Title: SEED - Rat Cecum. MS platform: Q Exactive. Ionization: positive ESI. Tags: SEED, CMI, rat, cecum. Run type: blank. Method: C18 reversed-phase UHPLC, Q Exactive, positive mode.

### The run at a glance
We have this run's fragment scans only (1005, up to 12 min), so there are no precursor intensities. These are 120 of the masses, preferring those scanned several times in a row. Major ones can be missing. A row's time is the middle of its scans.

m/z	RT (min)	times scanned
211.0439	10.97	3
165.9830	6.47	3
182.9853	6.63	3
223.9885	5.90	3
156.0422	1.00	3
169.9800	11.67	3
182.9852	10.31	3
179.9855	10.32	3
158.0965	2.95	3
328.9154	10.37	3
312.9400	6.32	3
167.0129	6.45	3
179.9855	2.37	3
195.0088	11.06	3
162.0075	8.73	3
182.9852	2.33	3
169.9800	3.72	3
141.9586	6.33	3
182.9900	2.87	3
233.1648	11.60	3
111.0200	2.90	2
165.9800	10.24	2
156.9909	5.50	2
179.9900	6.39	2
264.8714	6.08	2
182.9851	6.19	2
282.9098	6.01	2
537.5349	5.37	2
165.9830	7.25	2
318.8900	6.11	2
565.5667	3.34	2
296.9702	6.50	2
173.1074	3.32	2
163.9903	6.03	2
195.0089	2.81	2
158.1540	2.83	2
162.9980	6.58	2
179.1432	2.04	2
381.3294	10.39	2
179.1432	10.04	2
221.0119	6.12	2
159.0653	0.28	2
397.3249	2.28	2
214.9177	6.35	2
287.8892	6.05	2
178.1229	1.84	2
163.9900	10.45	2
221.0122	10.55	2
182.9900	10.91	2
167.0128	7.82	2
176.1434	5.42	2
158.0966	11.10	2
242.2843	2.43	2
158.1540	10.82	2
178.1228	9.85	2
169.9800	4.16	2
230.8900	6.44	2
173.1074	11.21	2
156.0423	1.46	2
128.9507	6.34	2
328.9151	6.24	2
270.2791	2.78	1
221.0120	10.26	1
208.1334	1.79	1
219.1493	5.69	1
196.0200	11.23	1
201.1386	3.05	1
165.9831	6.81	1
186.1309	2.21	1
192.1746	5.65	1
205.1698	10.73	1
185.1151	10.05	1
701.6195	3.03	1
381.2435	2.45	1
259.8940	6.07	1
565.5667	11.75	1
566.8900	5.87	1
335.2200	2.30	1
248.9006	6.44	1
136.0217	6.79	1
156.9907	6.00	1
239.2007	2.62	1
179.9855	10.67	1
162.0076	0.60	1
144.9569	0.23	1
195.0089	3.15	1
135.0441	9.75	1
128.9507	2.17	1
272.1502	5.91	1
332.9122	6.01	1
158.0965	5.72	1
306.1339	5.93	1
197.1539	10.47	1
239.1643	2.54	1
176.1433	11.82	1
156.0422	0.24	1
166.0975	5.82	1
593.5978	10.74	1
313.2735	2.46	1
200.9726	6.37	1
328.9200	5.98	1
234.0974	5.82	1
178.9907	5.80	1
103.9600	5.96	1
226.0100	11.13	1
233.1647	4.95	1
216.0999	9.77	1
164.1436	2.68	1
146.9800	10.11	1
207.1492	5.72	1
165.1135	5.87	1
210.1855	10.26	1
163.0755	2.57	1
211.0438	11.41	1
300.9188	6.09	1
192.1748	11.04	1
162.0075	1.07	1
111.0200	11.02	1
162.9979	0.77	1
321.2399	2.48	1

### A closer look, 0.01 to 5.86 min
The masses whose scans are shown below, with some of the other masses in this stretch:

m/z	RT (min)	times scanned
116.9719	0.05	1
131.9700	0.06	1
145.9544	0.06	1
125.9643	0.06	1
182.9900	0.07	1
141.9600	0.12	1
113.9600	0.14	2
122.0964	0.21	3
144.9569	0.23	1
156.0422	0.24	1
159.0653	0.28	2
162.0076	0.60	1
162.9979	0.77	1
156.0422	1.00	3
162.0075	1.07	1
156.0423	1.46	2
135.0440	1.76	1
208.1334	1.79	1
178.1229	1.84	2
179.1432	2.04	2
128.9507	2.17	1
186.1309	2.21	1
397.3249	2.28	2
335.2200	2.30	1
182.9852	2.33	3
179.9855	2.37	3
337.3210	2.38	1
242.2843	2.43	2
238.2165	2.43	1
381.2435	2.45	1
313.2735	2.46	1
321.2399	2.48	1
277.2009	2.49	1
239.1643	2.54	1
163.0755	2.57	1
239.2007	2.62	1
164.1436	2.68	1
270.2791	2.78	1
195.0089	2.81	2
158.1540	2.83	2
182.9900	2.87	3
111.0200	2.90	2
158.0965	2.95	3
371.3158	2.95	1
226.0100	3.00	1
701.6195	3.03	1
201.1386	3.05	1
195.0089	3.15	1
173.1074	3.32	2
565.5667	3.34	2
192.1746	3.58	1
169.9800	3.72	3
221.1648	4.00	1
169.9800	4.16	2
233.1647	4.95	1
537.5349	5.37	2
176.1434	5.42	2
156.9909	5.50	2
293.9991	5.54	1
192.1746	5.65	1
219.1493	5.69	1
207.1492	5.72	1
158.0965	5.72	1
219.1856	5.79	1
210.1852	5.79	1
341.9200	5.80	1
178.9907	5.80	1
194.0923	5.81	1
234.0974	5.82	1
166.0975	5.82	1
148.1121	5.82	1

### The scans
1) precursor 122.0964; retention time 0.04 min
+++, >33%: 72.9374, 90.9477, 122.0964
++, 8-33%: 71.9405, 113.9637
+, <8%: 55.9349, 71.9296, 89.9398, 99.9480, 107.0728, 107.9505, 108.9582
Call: Tentative composition C8H12N+. Some main peaks are unassigned, so the spectrum may be mixed.

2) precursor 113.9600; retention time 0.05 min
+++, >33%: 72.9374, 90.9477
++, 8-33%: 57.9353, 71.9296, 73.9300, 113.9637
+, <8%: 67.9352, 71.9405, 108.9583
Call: Likely inorganic or metal-containing ion. Estimated probability 0.80.

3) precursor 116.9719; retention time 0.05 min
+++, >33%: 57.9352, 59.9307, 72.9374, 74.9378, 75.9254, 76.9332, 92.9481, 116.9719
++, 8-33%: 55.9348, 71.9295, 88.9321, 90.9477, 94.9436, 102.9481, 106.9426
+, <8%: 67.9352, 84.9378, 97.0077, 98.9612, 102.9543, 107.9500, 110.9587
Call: Likely inorganic or metal-containing ion. Estimated probability 0.80.

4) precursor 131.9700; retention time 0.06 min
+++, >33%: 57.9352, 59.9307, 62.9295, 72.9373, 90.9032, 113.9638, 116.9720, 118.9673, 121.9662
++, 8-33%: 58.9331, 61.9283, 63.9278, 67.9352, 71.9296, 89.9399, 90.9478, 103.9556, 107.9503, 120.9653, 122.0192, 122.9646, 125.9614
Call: Likely inorganic or metal-containing ion. Estimated probability 0.80.

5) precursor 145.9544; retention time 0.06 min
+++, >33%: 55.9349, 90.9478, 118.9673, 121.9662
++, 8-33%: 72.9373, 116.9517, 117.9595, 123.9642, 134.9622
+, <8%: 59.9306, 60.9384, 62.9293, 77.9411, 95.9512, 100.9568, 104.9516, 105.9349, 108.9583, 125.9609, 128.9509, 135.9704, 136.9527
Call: Likely inorganic or metal-containing ion. Estimated probability 0.80.

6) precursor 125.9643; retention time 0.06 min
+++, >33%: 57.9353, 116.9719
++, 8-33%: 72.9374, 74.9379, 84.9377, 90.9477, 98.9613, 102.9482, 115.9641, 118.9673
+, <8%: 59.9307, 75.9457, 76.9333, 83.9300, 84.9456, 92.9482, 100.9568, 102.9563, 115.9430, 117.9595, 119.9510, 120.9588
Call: Likely inorganic or metal-containing ion. Estimated probability 0.80.

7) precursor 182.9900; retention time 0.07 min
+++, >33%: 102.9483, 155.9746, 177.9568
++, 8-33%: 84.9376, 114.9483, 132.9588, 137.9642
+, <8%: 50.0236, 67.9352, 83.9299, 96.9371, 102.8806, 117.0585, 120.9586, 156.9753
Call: Likely inorganic or metal-containing ion. Estimated probability 0.80.

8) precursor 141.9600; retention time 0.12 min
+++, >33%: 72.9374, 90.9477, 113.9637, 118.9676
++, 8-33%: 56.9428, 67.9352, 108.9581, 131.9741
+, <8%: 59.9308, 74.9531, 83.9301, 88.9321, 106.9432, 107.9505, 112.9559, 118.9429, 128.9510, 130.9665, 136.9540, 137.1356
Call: Likely inorganic or metal-containing ion. Estimated probability 0.80.

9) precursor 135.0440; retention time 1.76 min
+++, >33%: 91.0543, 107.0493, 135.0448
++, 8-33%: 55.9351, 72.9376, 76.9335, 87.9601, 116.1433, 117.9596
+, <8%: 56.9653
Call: Composition C8H7O2+; not identified further. May be an in-source fragment. Estimated probability 0.98.
Peaks:
  135.0448 C8H7O2+ (precursor)
  107.0493 C7H7O+ (CO lost)
  91.0543 C7H7+ (CO2 lost)

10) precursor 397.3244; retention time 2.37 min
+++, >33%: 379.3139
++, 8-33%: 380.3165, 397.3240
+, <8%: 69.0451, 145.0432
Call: Losses from the precursor: H2O to 379.3139. Tentative formulas, best first: C23H45N2OS+ 0.37. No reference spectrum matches.

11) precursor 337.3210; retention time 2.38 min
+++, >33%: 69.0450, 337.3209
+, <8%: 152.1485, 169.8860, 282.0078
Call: Ion C21H41N2O+, likely [M+H]+ of C21H40N2O; structure open. Estimated probability 0.74.
Peaks:
  337.3209 C21H41N2O+ (precursor)
  69.0450 C3H5N2+
Candidates for C21H40N2O [M+H]+, with the chance of each:
  1-imidazol-1-yloctadecan-1-ol, CCCCCCCCCCCCCCCCCC(O)n1ccnc1: 20%
  other: 80%

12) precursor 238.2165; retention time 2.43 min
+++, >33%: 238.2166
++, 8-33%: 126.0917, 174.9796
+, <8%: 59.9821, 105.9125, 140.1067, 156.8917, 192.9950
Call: Tentative composition C15H28NO+.

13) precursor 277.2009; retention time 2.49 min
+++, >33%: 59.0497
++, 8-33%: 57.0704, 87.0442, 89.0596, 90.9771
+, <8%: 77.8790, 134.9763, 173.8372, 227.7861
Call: Ion C14H29O5+, likely [M+H]+ of C14H28O5; structure open. Estimated probability 0.96.
Peaks:
  89.0596 C4H9O2+
  87.0442 C4H7O2+
  59.0497 C3H7O+
  57.0704 C4H9+

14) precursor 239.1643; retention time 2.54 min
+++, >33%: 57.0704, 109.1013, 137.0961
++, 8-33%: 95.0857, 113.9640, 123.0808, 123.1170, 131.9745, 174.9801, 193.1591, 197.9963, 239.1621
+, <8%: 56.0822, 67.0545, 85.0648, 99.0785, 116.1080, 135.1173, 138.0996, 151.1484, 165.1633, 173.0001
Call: Composition C14H23O3+; not identified further. Estimated probability 1.00.
Peaks:
  239.1621 C14H23O3+ (precursor)
  193.1591 C13H21O+ (CH2O2 lost)
  165.1633 C12H21+ (C2H2O3 lost)
  151.1484 C11H19+ (C3H4O3 lost)
  137.0961 C9H13O+
  135.1173 C10H15+
  123.1170 C9H15+
  123.0808 C8H11O+
  109.1013 C8H13+
  95.0857 C7H11+
  85.0648 C5H9O+
  67.0545 C5H7+
  57.0704 C4H9+
Candidates for C14H22O3 [M+H]+, with the chance of each:
  CC(C)(C)C(=O)C12CCC(C)(C(=O)O1)C2(C)C: 33%
  other: 67%

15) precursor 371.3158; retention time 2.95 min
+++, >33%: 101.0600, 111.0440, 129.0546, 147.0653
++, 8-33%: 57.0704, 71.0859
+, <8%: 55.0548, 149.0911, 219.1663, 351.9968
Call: Di(2-ethylhexyl) adipate, C22H42O4, [M+H]+, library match (level 2). SMILES CCCCC(CC)COC(=O)CCCCC(=O)OCC(CC)CCCC.
Peaks:
  147.0653 C6H11O4+
  129.0546 C6H9O3+
  111.0440 C6H7O2+
  101.0600 C5H9O2+
  71.0859 C5H11+
  57.0704 C4H9+ from *CCCC
  55.0548 C4H7+

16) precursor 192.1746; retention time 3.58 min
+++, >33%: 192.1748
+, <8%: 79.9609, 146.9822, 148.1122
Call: Tentative composition C13H22N+.

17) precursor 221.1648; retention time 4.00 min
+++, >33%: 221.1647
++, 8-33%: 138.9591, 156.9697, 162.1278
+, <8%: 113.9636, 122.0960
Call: No confident formula. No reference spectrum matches.

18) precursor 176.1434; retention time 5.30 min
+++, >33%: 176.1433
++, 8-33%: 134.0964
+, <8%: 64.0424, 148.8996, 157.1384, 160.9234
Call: Composition C12H18N+; not identified further. Estimated probability 0.98.
Peaks:
  176.1433 C12H18N+ (precursor)
  134.0964 C9H12N+ (C3H6 lost)

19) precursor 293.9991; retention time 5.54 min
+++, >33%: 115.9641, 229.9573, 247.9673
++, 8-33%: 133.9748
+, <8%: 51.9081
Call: Likely inorganic or metal-containing ion. Estimated probability 0.80.

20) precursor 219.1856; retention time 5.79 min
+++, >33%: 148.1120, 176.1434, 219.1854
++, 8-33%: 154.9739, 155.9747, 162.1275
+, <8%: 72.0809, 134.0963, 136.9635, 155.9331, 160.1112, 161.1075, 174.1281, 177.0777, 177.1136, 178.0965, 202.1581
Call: Ion C14H23N2+, likely [M+H]+ of C14H22N2; structure open. Estimated probability 0.94.
Peaks:
  219.1854 C14H23N2+ (precursor)
  202.1581 C14H20N+ (NH3 lost)
  176.1434 C12H18N+ (C2H5N lost)
  174.1281 C12H16N+ (C2H7N lost)
  162.1275 C11H16N+ (C3H7N lost)
  161.1075 C10H13N2+ (C4H10 lost)
  160.1112 C11H14N+ (C3H9N lost)
  148.1120 C10H14N+ (C4H9N lost)
  134.0963 C9H12N+ (C5H11N lost)
  72.0809 C4H10N+

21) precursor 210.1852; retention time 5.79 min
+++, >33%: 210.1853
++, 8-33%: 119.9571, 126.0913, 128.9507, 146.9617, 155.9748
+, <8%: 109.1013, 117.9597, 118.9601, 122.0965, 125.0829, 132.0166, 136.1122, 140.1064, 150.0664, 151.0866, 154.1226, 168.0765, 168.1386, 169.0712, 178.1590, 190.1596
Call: Tentative composition C13H24NO+.

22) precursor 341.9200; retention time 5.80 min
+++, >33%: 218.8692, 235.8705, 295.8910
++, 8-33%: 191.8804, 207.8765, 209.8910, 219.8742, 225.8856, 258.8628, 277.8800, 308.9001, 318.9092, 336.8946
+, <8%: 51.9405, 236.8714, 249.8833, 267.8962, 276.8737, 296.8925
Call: Likely inorganic or metal-containing ion. Estimated probability 0.80.

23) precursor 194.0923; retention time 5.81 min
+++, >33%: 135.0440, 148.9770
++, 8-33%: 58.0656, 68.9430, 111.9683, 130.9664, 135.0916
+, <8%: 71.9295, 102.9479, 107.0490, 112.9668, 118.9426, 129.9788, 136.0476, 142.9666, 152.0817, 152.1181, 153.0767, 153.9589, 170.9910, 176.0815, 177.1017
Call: Tentative composition C9H12N3O2+. Estimated probability 0.77.
Peaks:
  135.0916 C8H11N2+ (CHNO2 lost)
  135.0440 C8H7O2+ (CH5N3 lost)
  107.0490 C7H7O+ (C2H5N3O lost)
  58.0656 C3H8N+

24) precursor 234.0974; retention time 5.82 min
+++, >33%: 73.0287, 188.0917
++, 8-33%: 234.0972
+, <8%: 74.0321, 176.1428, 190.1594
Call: Composition C9H16NO6+; not identified further. Estimated probability 0.99.
Peaks:
  234.0972 C9H16NO6+ (precursor)
  188.0917 C8H14NO4+ (CH2O2 lost)
  73.0287 C3H5O2+
Candidates for C9H15NO6 [M+H]+, with the chance of each:
  2-[bis(2-formyloxyethyl)amino]ethyl formate, O=COCCN(CCOC=O)CCOC=O: 42%
  3-[bis(2-formyloxyethyl)amino]propanoic acid, O=COCCN(CCOC=O)CCC(=O)O: 5%
  3-[bis(2-carboxyethyl)amino]propanoic acid, O=C(O)CCN(CCC(=O)O)CCC(=O)O: 4%
  other: 49%

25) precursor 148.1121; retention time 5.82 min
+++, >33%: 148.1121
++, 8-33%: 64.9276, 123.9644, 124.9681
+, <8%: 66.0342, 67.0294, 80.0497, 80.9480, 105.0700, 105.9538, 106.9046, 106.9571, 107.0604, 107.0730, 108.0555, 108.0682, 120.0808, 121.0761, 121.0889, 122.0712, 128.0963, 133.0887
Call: Tentative composition C10H14N+. May be an in-source fragment.

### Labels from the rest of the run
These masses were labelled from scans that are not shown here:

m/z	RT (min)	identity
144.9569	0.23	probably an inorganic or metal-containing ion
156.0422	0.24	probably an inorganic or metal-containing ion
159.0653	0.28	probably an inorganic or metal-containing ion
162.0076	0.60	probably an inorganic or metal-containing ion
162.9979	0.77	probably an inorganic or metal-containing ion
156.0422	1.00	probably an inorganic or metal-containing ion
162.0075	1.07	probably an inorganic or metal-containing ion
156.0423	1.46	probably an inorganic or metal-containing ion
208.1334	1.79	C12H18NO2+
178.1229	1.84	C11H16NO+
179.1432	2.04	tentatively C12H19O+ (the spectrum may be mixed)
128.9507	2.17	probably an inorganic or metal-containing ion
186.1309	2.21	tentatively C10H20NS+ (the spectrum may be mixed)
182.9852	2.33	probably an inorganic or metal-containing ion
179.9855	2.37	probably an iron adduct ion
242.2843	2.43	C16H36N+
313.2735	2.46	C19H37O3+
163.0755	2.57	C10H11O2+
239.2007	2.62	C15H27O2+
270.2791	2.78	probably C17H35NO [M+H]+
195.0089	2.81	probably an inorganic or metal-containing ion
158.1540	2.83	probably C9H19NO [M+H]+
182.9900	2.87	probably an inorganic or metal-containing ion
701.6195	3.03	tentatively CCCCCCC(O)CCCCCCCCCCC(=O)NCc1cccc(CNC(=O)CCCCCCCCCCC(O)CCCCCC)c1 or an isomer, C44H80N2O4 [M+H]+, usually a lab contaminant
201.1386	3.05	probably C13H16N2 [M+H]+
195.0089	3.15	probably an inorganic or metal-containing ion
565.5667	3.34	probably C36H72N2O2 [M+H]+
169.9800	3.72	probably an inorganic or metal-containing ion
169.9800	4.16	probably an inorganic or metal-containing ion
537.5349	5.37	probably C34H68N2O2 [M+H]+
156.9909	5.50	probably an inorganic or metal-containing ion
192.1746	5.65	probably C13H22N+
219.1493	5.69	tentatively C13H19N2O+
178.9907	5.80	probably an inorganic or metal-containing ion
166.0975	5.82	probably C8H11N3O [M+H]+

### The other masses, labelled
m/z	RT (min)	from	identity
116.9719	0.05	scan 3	probably an inorganic or metal-containing ion
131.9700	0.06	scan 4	probably an inorganic or metal-containing ion
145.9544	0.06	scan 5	probably an inorganic or metal-containing ion
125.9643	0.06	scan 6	probably an inorganic or metal-containing ion
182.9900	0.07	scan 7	probably an inorganic or metal-containing ion
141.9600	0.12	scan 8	probably an inorganic or metal-containing ion
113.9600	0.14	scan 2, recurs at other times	probably an inorganic or metal-containing ion (perhaps background, or a peak's tail)
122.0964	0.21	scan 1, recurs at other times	tentatively C8H12N+ (the spectrum may be mixed) (perhaps background, or a peak's tail)
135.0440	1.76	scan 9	C8H7O2+
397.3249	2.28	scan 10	unknown
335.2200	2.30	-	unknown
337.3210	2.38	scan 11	probably C21H40N2O [M+H]+
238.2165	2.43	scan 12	tentatively C15H28NO+
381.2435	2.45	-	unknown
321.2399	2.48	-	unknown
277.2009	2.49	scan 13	probably C14H28O5 [M+H]+
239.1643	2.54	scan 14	C14H23O3+
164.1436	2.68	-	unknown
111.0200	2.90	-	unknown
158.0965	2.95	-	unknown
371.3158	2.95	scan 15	putatively Di(2-ethylhexyl) adipate, C22H42O4 [M+H]+, usually a lab contaminant
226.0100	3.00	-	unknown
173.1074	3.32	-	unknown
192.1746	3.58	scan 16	tentatively C13H22N+
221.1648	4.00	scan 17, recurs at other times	unknown (perhaps background, or a peak's tail)
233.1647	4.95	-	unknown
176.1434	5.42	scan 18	C12H18N+
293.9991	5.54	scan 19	probably an inorganic or metal-containing ion
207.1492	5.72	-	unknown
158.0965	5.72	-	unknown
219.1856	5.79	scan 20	probably C14H22N2 [M+H]+
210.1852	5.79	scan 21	tentatively C13H24NO+
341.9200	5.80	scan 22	probably an inorganic or metal-containing ion
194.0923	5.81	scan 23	tentatively C9H12N3O2+
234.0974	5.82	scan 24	C9H16NO6+
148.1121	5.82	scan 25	tentatively C10H14N+